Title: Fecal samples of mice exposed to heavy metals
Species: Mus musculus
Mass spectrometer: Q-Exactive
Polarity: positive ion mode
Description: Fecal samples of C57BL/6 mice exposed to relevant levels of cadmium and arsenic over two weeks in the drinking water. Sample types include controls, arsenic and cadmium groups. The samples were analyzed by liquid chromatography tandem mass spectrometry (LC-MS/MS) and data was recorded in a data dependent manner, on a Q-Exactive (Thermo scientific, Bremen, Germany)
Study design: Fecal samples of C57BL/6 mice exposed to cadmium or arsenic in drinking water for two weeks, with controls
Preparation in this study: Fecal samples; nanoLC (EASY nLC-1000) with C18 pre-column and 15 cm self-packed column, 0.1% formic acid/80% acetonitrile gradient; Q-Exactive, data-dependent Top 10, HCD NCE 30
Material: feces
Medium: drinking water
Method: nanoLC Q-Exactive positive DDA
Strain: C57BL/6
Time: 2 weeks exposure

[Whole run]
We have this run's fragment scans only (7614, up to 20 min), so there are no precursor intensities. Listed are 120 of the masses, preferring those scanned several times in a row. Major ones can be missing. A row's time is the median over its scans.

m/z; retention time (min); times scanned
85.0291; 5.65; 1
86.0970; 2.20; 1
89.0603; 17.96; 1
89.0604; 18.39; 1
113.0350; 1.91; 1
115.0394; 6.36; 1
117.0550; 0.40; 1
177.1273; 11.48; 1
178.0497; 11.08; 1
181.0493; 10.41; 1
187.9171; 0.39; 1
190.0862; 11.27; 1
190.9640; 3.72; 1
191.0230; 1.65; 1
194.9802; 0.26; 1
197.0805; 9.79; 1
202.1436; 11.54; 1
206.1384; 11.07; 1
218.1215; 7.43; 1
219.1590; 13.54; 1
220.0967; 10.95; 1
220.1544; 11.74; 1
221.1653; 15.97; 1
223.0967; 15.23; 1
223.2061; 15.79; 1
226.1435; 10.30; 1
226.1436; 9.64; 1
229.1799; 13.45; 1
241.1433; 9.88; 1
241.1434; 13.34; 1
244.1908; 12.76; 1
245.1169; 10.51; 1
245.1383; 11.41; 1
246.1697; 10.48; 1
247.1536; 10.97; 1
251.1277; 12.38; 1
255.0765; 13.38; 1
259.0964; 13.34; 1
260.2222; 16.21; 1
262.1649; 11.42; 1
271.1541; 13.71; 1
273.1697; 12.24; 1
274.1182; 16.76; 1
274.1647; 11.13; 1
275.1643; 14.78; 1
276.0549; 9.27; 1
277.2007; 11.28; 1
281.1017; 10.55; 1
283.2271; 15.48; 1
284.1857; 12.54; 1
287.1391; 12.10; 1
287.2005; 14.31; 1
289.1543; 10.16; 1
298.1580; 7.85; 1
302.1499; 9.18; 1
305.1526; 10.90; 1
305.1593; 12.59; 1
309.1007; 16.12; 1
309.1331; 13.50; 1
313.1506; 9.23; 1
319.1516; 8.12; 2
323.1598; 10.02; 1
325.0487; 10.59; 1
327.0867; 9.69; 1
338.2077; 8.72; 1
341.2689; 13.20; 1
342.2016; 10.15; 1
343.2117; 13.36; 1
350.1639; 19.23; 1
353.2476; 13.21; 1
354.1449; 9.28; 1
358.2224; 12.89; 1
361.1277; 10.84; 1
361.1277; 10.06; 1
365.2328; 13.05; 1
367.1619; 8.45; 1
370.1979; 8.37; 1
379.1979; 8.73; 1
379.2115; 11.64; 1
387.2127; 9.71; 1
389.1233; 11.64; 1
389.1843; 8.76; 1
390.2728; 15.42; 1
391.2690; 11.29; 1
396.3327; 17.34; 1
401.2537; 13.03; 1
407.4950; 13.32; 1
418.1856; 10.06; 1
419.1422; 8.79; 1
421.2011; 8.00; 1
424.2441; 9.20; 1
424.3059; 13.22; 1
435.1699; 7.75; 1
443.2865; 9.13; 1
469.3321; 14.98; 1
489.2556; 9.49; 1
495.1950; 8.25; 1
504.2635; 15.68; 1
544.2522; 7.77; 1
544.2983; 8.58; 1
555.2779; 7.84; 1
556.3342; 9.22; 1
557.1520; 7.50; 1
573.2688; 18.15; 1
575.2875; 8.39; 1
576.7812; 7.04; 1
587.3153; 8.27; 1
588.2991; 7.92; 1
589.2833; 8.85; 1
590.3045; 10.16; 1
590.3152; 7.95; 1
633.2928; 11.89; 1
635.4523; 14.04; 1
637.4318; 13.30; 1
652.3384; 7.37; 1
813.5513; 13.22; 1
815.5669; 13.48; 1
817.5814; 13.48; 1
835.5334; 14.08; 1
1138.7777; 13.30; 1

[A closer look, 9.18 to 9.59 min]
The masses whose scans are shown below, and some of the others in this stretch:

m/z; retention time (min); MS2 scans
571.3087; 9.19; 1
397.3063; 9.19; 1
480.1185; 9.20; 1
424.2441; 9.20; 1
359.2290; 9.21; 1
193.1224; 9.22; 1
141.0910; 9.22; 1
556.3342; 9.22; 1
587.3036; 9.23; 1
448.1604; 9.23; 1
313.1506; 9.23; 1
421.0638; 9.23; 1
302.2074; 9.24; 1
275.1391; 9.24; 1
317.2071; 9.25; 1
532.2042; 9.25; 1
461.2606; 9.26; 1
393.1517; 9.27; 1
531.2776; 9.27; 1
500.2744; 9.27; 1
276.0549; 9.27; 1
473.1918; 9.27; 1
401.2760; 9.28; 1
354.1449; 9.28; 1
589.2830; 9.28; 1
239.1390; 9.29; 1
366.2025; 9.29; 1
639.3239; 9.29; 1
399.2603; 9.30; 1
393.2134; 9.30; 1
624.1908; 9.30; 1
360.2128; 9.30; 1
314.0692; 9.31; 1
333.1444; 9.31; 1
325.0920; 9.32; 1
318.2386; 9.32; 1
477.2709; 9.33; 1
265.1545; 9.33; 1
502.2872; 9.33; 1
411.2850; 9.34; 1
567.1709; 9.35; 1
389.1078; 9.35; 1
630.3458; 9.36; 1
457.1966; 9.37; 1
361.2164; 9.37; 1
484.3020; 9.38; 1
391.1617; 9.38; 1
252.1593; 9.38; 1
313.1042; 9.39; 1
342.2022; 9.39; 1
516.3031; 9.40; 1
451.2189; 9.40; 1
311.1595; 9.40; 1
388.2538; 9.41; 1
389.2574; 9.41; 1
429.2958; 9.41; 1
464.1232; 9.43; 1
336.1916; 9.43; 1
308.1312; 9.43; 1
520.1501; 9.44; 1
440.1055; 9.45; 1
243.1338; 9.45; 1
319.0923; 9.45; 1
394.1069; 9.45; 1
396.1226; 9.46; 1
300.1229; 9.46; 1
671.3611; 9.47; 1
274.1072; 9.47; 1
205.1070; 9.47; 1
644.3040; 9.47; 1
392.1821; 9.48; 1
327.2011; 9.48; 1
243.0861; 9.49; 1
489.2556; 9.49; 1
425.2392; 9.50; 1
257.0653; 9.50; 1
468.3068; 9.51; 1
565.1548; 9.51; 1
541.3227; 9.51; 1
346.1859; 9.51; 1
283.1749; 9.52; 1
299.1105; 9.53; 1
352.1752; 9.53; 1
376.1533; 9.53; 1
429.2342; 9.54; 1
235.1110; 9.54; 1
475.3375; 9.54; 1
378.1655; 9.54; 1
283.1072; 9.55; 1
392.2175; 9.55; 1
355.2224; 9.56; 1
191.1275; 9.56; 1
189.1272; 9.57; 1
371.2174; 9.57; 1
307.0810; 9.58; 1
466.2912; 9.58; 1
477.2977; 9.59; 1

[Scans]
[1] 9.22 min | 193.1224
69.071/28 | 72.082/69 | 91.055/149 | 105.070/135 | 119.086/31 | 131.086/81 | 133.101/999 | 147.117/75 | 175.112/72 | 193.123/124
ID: The ion is C12H17O2+.
Candidates for C12H16O2 [M+H]+, with the chance of each: CC(=O)OC1CC2CC1C1CC=CC21, p=0.21; C=C(C)C1C=CC2(C)OC(=O)CC2C1, p=0.06; other, p=0.73

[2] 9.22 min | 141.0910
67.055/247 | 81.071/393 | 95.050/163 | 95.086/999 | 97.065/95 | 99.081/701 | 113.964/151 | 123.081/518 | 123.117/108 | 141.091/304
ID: Likely formula C8H12O2 ([M+H]+, ion C8H13O2+).

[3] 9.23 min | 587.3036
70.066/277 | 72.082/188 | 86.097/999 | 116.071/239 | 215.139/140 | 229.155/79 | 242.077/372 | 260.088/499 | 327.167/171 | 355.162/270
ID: Likely formula C25H42N6O10 ([M+H]+, ion C25H43N6O10+).

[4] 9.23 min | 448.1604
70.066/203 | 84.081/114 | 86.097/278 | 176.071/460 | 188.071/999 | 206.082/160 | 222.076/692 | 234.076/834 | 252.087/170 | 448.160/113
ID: Small ions: 86.097 C5H12N+, 84.081 C5H10N+, 70.066 C4H8N+. Formula candidates: C22H26NO9+ 0.88.

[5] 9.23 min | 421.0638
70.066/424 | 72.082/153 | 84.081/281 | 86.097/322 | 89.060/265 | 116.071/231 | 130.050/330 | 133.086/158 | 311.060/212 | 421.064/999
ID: Small ions: 130.050 C5H8NO3+, 89.060 C4H9O2+, 86.097 C5H12N+, 84.081 C5H10N+, 70.066 C4H8N+. Formula candidates: C17H17N4O5S2+ 0.25.

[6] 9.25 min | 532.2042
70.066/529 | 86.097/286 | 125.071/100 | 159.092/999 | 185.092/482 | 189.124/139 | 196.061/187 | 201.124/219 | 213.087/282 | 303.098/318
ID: Likely formula C24H29N5O9 ([M+H]+, ion C24H30N5O9+).
Candidates for C24H29N5O9 [M+H]+, with the chance of each: NC(CC(=O)O)C(=O)N1CCCC1C(=O)NC(Cc1c[nH]c2ccccc12)C(=O)NC(CC(=O)O)C(=O)O (in silico), p=0.19; other, p=0.81

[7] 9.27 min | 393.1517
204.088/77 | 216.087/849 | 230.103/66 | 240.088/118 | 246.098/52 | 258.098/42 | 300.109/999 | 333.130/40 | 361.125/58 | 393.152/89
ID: Tentatively COC(=O)NC(C(=O)OC)C(O)Cc1c(C)nc2n(C)c3nc[nH]c3c(=O)n12 (C16H20N6O6, [M+H]+). Class: Carboxylic acids and derivatives.
Candidates for C16H20N6O6 [M+H]+, with the chance of each: COC(=O)NC(C(=O)OC)C(O)Cc1c(C)nc2n(C)c3nc[nH]c3c(=O)n12, p=0.67; COC(=O)NC(CC(O)c1c(C)nc2n(C)c3nc[nH]c3c(=O)n12)C(=O)OC (in silico), p=0.03; other, p=0.30

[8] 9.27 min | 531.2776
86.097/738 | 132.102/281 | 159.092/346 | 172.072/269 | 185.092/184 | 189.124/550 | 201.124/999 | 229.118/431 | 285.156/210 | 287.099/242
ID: Best ion formula, uncertain: C22H39N6O9+.
Candidates for C22H38N6O9 [M+H]+, with the chance of each: CCC(C)C(N)C(=O)NC(CC(=O)O)C(=O)NC(CC(N)=O)C(=O)NCC(=O)NC(C(=O)O)C(C)CC (in silico), p=0.08; CC(C)CC(NC(=O)C(CC(N)=O)NC(=O)CNC(=O)C(CCC(=O)O)NC(=O)C(N)C(C)C)C(=O)O, p=0.04; CCC(C)C(NC(=O)C(CC(=O)O)NC(=O)CNC(=O)CN)C(=O)NCC(=O)NC(CC(C)C)C(=O)O (in silico), p=0.03; other, p=0.85

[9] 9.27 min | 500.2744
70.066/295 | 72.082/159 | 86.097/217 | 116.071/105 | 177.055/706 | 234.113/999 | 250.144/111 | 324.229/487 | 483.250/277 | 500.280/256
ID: Likely formula C27H37N3O6 ([M+H]+, ion C27H38N3O6+).

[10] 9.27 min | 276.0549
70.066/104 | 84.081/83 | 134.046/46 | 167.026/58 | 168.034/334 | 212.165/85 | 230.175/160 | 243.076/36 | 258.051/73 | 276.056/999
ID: Small ions: 84.081 C5H10N+, 70.066 C4H8N+.

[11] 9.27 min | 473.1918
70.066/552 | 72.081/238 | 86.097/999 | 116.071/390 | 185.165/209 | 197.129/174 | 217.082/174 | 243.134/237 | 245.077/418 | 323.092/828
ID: Small ions: 116.071 C5H10NO2+, 86.097 C5H12N+, 72.081 C4H10N+, 70.066 C4H8N+. Formula candidates: C24H29N2O8+ 0.23.

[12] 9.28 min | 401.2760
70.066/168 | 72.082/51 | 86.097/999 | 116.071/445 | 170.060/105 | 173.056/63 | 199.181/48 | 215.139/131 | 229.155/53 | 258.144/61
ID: Likely formula C19H36N4O5 ([M+H]+, ion C19H37N4O5+). A better scan would help confirm this.

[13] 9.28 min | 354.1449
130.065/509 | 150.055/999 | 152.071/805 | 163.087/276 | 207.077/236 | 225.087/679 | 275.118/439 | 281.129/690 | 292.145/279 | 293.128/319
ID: Tentatively Cc1ncc(CO)c(C2NC(C(=O)O)Cc3c2[nH]c2ccccc32)c1O (C19H19N3O4, [M+H]+).
Candidates for C19H19N3O4 [M+H]+, with the chance of each: Cc1ncc(CO)c(C2NC(C(=O)O)Cc3c2[nH]c2ccccc32)c1O, p=0.51; other, p=0.49

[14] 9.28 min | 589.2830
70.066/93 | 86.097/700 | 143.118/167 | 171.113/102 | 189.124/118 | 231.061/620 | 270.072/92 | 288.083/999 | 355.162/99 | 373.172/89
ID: Small ions: 86.097 C5H12N+, 70.066 C4H8N+.

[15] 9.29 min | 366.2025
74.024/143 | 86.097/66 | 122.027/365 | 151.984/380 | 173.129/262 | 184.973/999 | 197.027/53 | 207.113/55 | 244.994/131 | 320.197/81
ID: The ion is C18H28N3O5+. Much of the strong signal is not assigned to this ion.

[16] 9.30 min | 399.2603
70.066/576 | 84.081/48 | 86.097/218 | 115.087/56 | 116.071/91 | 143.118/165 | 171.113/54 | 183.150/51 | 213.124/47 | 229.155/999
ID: [M+H]+ of C19H34N4O5; a weak lead is CCC(C)C(NC(=O)C1CCCN1C(=O)C(NC(=O)C(C)N)C(C)C)C(=O)O or something close to it.
Candidates for C19H34N4O5 [M+H]+, with the chance of each: CCC(C)C(NC(=O)C1CCCN1C(=O)C(NC(=O)C(C)N)C(C)C)C(=O)O, p=0.36; CC(C)CC(NC(=O)C1CCCN1C(=O)C(NC(=O)C(C)N)C(C)C)C(=O)O (in silico), p=0.03; other, p=0.61

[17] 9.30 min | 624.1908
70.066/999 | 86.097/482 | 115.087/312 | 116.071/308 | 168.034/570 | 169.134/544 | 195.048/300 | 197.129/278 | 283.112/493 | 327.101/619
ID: Small ions: 116.071 C5H10NO2+, 115.087 C5H11N2O+, 86.097 C5H12N+, 70.066 C4H8N+.

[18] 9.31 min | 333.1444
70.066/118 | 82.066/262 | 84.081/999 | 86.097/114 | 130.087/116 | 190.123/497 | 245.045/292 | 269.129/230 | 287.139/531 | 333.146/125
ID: Level 4: C17H21N2O5+.

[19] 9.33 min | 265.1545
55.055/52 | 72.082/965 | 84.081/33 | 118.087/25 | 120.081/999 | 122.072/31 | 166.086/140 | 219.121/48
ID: C14H20N2O3, seen as [M+H]+. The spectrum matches Valylphenylalanine, CC(C)C(N)C(O)=NC(Cc1ccccc1)C(=O)O (MSI level 2).

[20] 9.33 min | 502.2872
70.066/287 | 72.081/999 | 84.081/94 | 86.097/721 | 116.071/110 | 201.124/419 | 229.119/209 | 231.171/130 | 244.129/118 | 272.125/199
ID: Likely formula C22H39N5O8 ([M+H]+, ion C22H40N5O8+).

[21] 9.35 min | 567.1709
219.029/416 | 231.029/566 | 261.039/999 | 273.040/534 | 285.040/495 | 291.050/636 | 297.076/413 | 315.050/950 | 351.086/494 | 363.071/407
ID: Likely formula C26H30O14 ([M+H]+, ion C26H31O14+).
Candidates for C26H30O14 [M+H]+, with the chance of each: O=C1CC(c2ccc(O)cc2)Oc2c1c(O)c(C1OC(CO)C(O)C(O)C1O)c(O)c2C1OCC(O)C(O)C1O, p=0.20; O=C1CC(c2ccc(O)cc2)Oc2c1c(O)c(C1OCC(O)C(O)C1O)c(O)c2C1OC(CO)C(O)C(O)C1O, p=0.11; other, p=0.69

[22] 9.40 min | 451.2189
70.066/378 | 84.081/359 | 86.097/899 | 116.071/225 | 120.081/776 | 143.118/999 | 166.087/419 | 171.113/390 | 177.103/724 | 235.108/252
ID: Likely formula C21H30N4O7 ([M+H]+, ion C21H31N4O7+).

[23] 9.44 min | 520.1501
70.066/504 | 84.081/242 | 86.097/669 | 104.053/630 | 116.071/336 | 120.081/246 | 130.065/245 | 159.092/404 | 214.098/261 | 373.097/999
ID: Small ions: 159.092 C10H11N2+, 120.081 C8H10N+, 116.071 C5H10NO2+, 86.097 C5H12N+, 70.066 C4H8N+.

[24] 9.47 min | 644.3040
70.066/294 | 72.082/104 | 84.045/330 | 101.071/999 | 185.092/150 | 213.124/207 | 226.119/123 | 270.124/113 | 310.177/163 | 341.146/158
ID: Small ions: 101.071 C4H9N2O+, 84.045 C4H6NO+, 72.082 C4H10N+, 70.066 C4H8N+. Formula candidates: C29H46N3O13+ 0.09.

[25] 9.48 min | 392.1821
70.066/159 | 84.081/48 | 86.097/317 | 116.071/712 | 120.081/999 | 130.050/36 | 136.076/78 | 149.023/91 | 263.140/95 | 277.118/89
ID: Likely formula C19H25N3O6 ([M+H]+, ion C19H26N3O6+). Class: Carboxylic acids and derivatives.
Candidates for C19H25N3O6 [M+H]+, with the chance of each: NC(CCC(=O)NC(Cc1ccccc1)C(=O)N1CCCC1C(=O)O)C(=O)O (in silico), p=0.20; other, p=0.80

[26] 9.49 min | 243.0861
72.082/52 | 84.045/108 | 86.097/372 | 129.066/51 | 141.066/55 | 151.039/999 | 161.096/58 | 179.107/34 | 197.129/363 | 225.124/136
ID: Small ions: 141.066 C6H9N2O2+, 84.045 C4H6NO+, 72.082 C4H10N+.

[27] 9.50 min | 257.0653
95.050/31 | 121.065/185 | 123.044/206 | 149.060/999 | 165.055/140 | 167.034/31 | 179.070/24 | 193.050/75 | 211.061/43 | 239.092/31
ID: Likely formula C11H12O7 ([M+H]+, ion C11H13O7+).

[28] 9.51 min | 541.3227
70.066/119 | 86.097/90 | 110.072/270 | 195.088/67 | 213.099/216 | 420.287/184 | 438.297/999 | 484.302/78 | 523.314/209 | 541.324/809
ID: Mass differences fit H2O to 523.314. Small ions: 86.097 C5H12N+, 70.066 C4H8N+. Formula candidates: C26H45N4O8+ 0.43.

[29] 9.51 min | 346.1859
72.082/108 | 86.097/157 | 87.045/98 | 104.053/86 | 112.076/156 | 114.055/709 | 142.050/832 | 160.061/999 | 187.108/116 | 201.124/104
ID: Small ions: 142.050 C6H8NO3+, 114.055 C5H8NO2+, 87.045 C4H7O2+, 86.097 C5H12N+, 72.082 C4H10N+.

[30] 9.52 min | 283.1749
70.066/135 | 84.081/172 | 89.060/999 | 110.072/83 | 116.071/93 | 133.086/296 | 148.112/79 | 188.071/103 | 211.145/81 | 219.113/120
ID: Small ions: 148.112 C10H14N+, 116.071 C5H10NO2+, 89.060 C4H9O2+, 84.081 C5H10N+, 70.066 C4H8N+.

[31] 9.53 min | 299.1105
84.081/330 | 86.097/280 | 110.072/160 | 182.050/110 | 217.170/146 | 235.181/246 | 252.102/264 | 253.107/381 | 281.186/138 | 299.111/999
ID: Small ions: 86.097 C5H12N+, 84.081 C5H10N+.

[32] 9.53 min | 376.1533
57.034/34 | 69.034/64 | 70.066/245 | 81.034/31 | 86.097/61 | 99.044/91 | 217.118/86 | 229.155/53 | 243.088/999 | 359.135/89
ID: Likely formula C15H25N3O6S ([M+H]+, ion C15H26N3O6S+). A better scan would help confirm this.

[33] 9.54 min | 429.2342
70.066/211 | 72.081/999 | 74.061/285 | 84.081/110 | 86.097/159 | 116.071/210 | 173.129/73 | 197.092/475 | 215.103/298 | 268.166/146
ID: Likely formula C19H32N4O7 ([M+H]+, ion C19H33N4O7+).

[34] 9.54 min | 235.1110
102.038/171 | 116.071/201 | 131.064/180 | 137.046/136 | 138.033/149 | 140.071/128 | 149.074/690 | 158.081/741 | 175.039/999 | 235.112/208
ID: Likely formula C9H18N2O3S ([M+H]+, ion C9H19N2O3S+). A better scan would help confirm this.
Candidates for C9H18N2O3S [M+H]+, with the chance of each: CC(O)CC(=O)NCCC(=O)NCCS (in silico), p=0.11; other, p=0.89

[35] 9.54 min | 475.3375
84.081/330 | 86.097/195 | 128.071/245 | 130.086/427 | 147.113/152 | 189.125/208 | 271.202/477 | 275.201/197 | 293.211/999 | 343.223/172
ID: Best ion formula, uncertain: C24H47N2O7+.

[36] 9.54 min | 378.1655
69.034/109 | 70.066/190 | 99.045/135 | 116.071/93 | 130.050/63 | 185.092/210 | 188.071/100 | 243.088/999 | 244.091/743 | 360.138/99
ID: Best ion formula, uncertain: C18H24N3O6+.

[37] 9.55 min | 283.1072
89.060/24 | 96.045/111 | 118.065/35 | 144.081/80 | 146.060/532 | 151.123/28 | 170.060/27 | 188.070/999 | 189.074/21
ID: The ion is C16H15N2O3+.

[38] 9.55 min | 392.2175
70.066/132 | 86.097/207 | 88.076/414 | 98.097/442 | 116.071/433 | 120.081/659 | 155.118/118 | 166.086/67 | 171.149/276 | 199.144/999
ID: Best ion formula, uncertain: C20H30N3O5+.

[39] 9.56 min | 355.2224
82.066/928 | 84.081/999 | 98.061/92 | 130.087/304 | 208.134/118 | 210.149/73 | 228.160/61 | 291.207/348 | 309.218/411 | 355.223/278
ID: Mass differences fit CH2O2 to 309.218, CH2O2 + H2O to 291.207. The ion is C18H31N2O5+. A better scan would help confirm this.

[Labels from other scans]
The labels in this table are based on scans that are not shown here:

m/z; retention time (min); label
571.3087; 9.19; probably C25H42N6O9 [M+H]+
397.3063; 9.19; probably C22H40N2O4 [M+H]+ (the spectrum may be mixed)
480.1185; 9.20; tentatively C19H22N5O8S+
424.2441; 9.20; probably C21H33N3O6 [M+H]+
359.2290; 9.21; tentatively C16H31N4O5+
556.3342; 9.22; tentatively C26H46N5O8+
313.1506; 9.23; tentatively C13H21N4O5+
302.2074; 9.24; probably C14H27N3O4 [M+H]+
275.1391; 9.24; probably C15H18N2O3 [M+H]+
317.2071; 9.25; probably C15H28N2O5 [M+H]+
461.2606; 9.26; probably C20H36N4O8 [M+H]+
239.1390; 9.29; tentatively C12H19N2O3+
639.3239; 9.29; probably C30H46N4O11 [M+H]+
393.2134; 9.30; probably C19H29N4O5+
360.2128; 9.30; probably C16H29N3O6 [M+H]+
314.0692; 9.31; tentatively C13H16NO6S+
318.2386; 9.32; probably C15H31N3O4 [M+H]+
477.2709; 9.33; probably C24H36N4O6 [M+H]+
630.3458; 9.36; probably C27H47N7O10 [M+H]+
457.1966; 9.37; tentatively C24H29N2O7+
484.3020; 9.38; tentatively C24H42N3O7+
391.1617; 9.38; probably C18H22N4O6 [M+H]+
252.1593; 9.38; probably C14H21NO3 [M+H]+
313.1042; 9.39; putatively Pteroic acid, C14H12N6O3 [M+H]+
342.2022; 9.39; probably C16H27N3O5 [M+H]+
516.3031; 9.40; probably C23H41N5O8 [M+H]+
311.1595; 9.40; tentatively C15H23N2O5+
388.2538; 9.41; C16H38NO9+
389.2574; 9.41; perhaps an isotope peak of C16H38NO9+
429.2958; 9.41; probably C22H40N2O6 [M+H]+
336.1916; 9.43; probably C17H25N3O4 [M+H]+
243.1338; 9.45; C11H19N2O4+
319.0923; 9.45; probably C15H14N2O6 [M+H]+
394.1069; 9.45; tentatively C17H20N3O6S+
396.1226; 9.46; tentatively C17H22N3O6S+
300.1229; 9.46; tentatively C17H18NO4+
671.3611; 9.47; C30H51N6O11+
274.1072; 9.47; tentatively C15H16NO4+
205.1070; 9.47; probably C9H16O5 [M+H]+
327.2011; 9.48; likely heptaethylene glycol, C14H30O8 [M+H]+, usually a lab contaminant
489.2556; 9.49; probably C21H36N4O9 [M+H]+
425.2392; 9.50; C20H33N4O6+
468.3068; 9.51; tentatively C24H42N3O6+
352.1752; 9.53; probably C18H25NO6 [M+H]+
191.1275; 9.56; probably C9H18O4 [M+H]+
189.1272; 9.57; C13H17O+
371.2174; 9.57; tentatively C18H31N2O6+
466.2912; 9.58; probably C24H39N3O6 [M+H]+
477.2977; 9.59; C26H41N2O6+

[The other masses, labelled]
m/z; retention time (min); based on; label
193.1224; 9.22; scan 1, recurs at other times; C12H17O2+ (perhaps background, or a peak's tail)
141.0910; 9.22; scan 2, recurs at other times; probably C8H12O2 [M+H]+ (perhaps background, or a peak's tail)
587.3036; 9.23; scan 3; probably C25H42N6O10 [M+H]+
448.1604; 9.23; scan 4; unknown
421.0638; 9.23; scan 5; unknown
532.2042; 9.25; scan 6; probably C24H29N5O9 [M+H]+
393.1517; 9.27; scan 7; tentatively COC(=O)NC(C(=O)OC)C(O)Cc1c(C)nc2n(C)c3nc[nH]c3c(=O)n12, C16H20N6O6 [M+H]+
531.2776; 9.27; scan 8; tentatively C22H39N6O9+
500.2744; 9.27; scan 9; probably C27H37N3O6 [M+H]+
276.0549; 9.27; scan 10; unknown
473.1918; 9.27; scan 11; unknown
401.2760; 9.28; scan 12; probably C19H36N4O5 [M+H]+
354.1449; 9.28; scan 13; tentatively Cc1ncc(CO)c(C2NC(C(=O)O)Cc3c2[nH]c2ccccc32)c1O, C19H19N3O4 [M+H]+
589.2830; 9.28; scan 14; unknown
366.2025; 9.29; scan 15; probably C18H28N3O5+ (the spectrum may be mixed)
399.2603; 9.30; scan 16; tentatively CCC(C)C(NC(=O)C1CCCN1C(=O)C(NC(=O)C(C)N)C(C)C)C(=O)O or an isomer, C19H34N4O5 [M+H]+
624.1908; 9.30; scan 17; unknown
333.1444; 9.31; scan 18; C17H21N2O5+
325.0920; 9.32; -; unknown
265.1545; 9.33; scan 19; putatively Valylphenylalanine, C14H20N2O3 [M+H]+
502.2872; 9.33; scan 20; probably C22H39N5O8 [M+H]+
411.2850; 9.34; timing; probably [M+H-H2O]+ of the molecule that gives 429.2958 (C22H40N2O6)
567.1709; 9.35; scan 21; probably C26H30O14 [M+H]+
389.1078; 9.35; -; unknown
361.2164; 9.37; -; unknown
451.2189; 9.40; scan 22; probably C21H30N4O7 [M+H]+
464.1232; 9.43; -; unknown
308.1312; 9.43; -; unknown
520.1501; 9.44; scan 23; unknown
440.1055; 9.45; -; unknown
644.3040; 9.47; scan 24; unknown
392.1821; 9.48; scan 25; probably C19H25N3O6 [M+H]+
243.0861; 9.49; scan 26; unknown
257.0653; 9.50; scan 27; probably C11H12O7 [M+H]+
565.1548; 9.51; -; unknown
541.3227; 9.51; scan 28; unknown
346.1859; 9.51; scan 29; unknown
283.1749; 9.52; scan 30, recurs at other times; unknown (perhaps background, or a peak's tail)
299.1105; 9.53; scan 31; unknown
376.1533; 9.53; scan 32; probably C15H25N3O6S [M+H]+
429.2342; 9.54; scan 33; probably C19H32N4O7 [M+H]+
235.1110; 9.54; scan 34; probably C9H18N2O3S [M+H]+
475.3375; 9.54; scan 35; tentatively C24H47N2O7+
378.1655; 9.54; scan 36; tentatively C18H24N3O6+
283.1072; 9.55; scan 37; probably C16H15N2O3+
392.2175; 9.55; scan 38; tentatively C20H30N3O5+
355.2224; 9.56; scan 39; probably C18H31N2O5+
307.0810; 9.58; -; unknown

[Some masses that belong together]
- At 9.41 min, 2 masses probably come from one molecule, C22H40N2O6: 429.2958 [M+H]+ and 411.2850 [M+H-H2O]+.